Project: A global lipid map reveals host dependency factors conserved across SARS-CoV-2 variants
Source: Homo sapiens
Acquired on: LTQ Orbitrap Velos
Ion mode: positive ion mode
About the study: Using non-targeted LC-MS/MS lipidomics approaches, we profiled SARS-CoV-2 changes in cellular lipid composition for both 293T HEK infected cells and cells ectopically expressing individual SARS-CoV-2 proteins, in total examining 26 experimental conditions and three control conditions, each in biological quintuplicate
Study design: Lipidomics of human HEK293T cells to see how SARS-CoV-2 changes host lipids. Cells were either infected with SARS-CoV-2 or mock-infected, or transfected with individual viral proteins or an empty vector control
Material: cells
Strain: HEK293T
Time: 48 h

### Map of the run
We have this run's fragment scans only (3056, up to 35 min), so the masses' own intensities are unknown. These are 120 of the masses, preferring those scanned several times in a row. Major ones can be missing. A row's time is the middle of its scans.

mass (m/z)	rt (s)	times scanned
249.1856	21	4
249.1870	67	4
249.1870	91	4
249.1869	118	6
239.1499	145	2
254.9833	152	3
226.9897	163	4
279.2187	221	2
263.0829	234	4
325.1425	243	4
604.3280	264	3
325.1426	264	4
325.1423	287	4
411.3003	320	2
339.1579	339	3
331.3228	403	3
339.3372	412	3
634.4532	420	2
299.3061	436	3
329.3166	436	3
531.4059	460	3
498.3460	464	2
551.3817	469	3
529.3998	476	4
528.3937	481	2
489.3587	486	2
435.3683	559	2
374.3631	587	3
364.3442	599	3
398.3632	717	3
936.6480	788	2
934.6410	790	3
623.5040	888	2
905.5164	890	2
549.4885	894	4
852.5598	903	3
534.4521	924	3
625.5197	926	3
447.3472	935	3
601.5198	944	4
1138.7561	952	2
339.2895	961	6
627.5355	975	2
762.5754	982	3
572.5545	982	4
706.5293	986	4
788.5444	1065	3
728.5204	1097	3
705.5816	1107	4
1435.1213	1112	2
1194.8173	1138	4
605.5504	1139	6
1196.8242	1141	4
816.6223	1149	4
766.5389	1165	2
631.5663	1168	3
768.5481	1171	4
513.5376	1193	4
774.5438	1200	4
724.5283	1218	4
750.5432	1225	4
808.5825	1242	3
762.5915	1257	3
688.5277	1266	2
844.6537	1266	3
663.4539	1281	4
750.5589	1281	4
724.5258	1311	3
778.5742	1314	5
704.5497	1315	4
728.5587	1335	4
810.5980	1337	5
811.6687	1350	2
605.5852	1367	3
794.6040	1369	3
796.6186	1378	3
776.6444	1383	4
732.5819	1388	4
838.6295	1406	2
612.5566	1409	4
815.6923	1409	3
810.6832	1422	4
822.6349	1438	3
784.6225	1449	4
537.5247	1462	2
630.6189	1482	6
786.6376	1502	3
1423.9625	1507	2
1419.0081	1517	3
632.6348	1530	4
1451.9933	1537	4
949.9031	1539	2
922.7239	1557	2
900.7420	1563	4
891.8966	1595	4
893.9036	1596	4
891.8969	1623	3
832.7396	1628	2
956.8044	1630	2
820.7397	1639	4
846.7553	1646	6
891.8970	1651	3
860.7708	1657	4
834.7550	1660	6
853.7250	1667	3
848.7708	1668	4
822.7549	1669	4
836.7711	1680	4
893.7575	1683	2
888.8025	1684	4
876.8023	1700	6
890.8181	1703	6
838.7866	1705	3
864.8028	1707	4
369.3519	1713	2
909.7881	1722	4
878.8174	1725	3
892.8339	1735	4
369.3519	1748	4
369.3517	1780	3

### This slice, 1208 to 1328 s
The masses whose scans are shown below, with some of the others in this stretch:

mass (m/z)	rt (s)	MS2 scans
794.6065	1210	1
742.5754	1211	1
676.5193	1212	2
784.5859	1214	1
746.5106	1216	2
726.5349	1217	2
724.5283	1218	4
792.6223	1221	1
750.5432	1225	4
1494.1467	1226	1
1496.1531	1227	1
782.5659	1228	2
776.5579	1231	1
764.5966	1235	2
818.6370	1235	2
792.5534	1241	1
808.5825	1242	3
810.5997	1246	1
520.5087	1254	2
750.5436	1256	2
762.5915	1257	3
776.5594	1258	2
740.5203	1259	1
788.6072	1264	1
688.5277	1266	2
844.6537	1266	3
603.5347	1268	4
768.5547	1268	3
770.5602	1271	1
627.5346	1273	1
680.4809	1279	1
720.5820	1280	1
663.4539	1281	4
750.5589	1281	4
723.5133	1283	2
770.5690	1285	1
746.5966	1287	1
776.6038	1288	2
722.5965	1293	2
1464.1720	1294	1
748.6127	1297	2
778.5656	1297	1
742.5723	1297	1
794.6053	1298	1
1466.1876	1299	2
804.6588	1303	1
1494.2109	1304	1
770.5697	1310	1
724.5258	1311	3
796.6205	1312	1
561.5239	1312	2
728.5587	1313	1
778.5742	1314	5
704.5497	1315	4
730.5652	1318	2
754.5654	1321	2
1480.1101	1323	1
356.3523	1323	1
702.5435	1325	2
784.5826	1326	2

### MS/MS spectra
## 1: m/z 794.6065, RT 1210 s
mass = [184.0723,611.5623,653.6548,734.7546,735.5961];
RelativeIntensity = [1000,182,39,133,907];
Level 3: PC O-38:5 | C46H84NO7P | [M+H]+.

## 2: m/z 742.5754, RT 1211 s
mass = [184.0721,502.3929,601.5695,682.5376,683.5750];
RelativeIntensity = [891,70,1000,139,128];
Lipid: PC O-34:3 (C42H80NO7P, [M+H]+).
Peak assignments: m/z 683.5750 C41H80O5P+; m/z 601.5695 C37H78O3P+

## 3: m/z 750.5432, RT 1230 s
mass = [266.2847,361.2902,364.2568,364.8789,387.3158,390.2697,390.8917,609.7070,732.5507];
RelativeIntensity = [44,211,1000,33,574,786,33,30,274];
Best ion formula, uncertain: C43H77NO7P+. A better scan would help confirm this.

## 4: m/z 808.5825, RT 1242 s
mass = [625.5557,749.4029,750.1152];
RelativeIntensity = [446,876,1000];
The ion is C44H84NNaO8P+. A better scan would help confirm this. Much of the strong signal is not assigned to this ion.

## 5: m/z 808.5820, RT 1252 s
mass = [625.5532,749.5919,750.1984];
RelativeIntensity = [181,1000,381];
Best ion formula, uncertain: C44H84NNaO8P+. A better scan would help confirm this.

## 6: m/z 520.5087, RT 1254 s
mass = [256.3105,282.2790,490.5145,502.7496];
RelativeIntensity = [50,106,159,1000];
The ion is C34H66NO2+. A better scan would help confirm this. Much of the strong signal is not assigned to this ion.

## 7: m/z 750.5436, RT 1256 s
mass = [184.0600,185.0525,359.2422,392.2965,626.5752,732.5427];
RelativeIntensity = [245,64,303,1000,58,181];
Best ion formula, uncertain: C43H77NO7P+. A better scan would help confirm this.

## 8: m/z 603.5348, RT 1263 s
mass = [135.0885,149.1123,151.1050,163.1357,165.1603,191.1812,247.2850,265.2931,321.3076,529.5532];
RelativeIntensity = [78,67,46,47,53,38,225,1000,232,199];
Best ion formula, uncertain: C39H71O4+. Much of the strong signal is not assigned to this ion.

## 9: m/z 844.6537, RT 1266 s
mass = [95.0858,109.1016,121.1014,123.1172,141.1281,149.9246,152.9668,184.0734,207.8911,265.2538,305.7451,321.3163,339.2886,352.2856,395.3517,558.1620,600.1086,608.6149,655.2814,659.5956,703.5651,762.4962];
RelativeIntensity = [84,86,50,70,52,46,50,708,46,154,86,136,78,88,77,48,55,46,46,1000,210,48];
Low-mass fragments fit 141.1281 C9H17O+, 123.1172 C9H15+, 109.1016 C8H13+, 95.0858 C7H11+. No formula scored well. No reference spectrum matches.

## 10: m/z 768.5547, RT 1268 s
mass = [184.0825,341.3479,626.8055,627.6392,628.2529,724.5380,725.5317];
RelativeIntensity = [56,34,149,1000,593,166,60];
Best ion formula, uncertain: C43H79NO8P+. A better scan would help confirm this. Much of the strong signal is not assigned to this ion.

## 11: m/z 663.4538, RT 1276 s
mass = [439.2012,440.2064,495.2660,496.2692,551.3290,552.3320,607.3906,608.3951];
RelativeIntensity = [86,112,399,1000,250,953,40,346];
[M+H]+ of C42H63O4P, probably Tris(2,4-di-tert-butylphenyl)phosphate, CC(C)(C)c1ccc(OP(=O)(Oc2ccc(C(C)(C)C)cc2C(C)(C)C)Oc2ccc(C(C)(C)C)cc2C(C)(C)C)c(C(C)(C)C)c1.

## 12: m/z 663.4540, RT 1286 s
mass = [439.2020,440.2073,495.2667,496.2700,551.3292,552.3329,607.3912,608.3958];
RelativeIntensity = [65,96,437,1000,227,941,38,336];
[M+H]+ of C42H63O4P, probably Tris(2,4-di-tert-butylphenyl)phosphate, CC(C)(C)c1ccc(OP(=O)(Oc2ccc(C(C)(C)C)cc2C(C)(C)C)Oc2ccc(C(C)(C)C)cc2C(C)(C)C)c(C(C)(C)C)c1.

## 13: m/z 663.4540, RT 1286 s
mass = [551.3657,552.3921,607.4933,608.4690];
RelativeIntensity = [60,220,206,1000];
The ion is C42H64O4P+. A better scan would help confirm this. Much of the strong signal is not assigned to this ion.

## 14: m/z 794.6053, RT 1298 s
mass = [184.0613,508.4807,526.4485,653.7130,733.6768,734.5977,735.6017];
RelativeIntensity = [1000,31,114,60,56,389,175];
Best ion formula, uncertain: C46H85NO7P+. A better scan would help confirm this. (p = 0.80).
Peak assignments: m/z 734.5977 C45H83O5P+•; m/z 184.0613 C8H10NO4+

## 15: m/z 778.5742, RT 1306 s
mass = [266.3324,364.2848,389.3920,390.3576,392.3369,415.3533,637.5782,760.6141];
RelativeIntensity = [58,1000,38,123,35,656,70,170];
Best ion formula, uncertain: C45H81NO7P+.
Peak assignments: m/z 390.3576 C22H48NO4+; m/z 364.2848 C22H38NO3+

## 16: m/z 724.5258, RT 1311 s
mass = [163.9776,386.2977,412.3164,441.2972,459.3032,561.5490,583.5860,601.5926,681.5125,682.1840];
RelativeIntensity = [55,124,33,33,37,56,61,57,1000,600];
The ion is C39H76NNaO7P+. A better scan would help confirm this.

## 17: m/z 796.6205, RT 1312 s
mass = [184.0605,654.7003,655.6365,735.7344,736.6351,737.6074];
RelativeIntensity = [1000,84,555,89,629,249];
Best ion formula, uncertain: C46H87NO7P+. A better scan would help confirm this. (p = 0.75).
Peak assignments: m/z 737.6074 C44H84NO5P+•; m/z 184.0605 C8H10NO4+

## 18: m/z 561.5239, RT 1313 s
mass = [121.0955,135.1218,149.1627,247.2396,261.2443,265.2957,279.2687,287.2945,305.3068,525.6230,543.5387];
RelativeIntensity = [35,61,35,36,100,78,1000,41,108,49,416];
C37H69O3+; most likely C37H68O3 as [M+H]+. No structure assigned. A better scan would help confirm this. (p = 0.76).
Peak assignments: m/z 287.2945 C18H39O2+; m/z 279.2687 C19H35O+

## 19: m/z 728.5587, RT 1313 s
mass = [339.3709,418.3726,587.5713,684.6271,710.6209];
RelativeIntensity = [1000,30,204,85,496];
Best ion formula, uncertain: C41H79NO7P+. A better scan would help confirm this. Much of the strong signal is not assigned to this ion.

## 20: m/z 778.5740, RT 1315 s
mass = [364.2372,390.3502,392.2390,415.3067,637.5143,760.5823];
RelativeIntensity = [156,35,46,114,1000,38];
Best ion formula, uncertain: C45H81NO7P+. A better scan would help confirm this.

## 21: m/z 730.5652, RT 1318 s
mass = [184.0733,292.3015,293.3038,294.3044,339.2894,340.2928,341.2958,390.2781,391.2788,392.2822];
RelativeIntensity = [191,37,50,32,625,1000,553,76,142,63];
Best ion formula, uncertain: C41H79NO7P+. The selected precursor is its M+2 isotope peak.

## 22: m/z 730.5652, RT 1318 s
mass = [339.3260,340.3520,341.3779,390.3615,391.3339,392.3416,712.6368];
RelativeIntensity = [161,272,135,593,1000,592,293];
Best ion formula, uncertain: C41H79NO7P+. The selected precursor is its M+2 isotope peak. (p = 0.58)

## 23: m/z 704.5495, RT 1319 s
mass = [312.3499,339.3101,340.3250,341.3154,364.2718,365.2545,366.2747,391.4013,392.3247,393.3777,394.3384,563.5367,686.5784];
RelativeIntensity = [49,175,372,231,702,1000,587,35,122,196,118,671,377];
Best ion formula, uncertain: C39H77NO7P+. The selected precursor is its M+2 isotope peak.

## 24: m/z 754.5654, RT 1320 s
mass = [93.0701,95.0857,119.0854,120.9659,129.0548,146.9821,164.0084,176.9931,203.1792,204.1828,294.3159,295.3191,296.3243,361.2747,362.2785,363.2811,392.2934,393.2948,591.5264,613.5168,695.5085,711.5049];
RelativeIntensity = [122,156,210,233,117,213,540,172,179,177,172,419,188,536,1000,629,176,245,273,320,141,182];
Low-mass fragments fit 129.0548 C6H9O3+, 119.0854 C9H11+, 95.0857 C7H11+, 93.0701 C7H9+. No formula scored well. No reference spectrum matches.

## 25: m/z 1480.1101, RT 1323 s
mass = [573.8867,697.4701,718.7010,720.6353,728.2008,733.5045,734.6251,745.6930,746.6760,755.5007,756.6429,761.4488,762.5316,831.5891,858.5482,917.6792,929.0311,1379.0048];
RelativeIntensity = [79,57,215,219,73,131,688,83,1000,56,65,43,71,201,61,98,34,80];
Best ion formula, uncertain: C84H157N2O14P2+. Another ion of the same compound would help confirm this. Much of the strong signal is not assigned to this ion.

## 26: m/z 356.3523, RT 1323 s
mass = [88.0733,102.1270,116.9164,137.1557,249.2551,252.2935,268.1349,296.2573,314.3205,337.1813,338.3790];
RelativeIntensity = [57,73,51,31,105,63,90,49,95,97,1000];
The ion is C22H46NO2+. Much of the strong signal is not assigned to this ion.

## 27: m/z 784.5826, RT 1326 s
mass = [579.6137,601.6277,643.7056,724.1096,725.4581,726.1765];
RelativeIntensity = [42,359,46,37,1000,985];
Best ion formula, uncertain: C42H84NNaO8P+. Much of the strong signal is not assigned to this ion.

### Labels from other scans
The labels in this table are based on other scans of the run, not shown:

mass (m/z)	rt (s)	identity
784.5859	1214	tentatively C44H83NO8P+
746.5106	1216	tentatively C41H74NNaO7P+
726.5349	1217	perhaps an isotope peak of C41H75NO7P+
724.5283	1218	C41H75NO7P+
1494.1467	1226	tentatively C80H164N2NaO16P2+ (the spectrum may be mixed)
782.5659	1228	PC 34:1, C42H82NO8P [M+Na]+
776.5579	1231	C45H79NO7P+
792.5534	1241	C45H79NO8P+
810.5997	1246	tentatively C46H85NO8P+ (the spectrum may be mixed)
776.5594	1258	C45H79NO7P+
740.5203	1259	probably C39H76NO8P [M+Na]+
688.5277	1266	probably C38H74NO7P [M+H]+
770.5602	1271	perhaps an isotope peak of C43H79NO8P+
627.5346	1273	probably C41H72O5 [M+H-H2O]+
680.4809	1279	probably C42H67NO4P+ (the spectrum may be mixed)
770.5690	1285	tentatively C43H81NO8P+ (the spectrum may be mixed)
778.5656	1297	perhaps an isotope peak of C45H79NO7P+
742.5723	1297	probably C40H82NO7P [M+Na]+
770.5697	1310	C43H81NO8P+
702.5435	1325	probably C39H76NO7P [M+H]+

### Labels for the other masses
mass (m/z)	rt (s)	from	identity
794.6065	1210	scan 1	PC O-38:5, C46H84NO7P [M+H]+
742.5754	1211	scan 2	PC O-34:3, C42H80NO7P [M+H]+
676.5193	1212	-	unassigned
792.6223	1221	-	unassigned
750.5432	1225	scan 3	tentatively C43H77NO7P+
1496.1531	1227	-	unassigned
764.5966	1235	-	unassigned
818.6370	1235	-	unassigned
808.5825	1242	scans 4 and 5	probably C44H84NNaO8P+ (the spectrum may be mixed)
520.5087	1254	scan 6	probably C34H66NO2+ (the spectrum may be mixed)
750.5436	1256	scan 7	tentatively C43H77NO7P+
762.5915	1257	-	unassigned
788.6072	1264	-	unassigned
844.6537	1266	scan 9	unassigned
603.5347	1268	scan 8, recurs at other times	tentatively C39H71O4+ (the spectrum may be mixed) (perhaps background, or a peak's tail)
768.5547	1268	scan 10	tentatively C43H79NO8P+ (the spectrum may be mixed)
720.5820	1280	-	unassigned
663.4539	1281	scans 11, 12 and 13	likely Tris(2,4-di-tert-butylphenyl)phosphate, C42H63O4P [M+H]+, usually a lab contaminant
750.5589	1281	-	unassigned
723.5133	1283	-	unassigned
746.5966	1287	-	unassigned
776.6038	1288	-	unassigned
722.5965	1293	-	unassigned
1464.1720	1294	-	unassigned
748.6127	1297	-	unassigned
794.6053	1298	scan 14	tentatively C46H85NO7P+
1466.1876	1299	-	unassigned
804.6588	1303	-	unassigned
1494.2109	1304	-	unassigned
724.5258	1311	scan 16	probably C39H76NNaO7P+
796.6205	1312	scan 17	tentatively C46H87NO7P+
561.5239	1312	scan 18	probably C37H68O3 [M+H]+
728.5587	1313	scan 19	tentatively C41H79NO7P+ (the spectrum may be mixed)
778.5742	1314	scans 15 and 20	tentatively C45H81NO7P+
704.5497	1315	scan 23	perhaps an isotope peak of C39H77NO7P+
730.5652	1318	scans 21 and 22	perhaps an isotope peak of C41H79NO7P+
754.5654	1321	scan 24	unassigned
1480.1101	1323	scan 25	tentatively C84H157N2O14P2+ (the spectrum may be mixed)
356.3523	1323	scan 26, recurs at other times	probably C22H46NO2+ (the spectrum may be mixed) (perhaps background, or a peak's tail)
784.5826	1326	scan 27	tentatively C42H84NNaO8P+ (the spectrum may be mixed)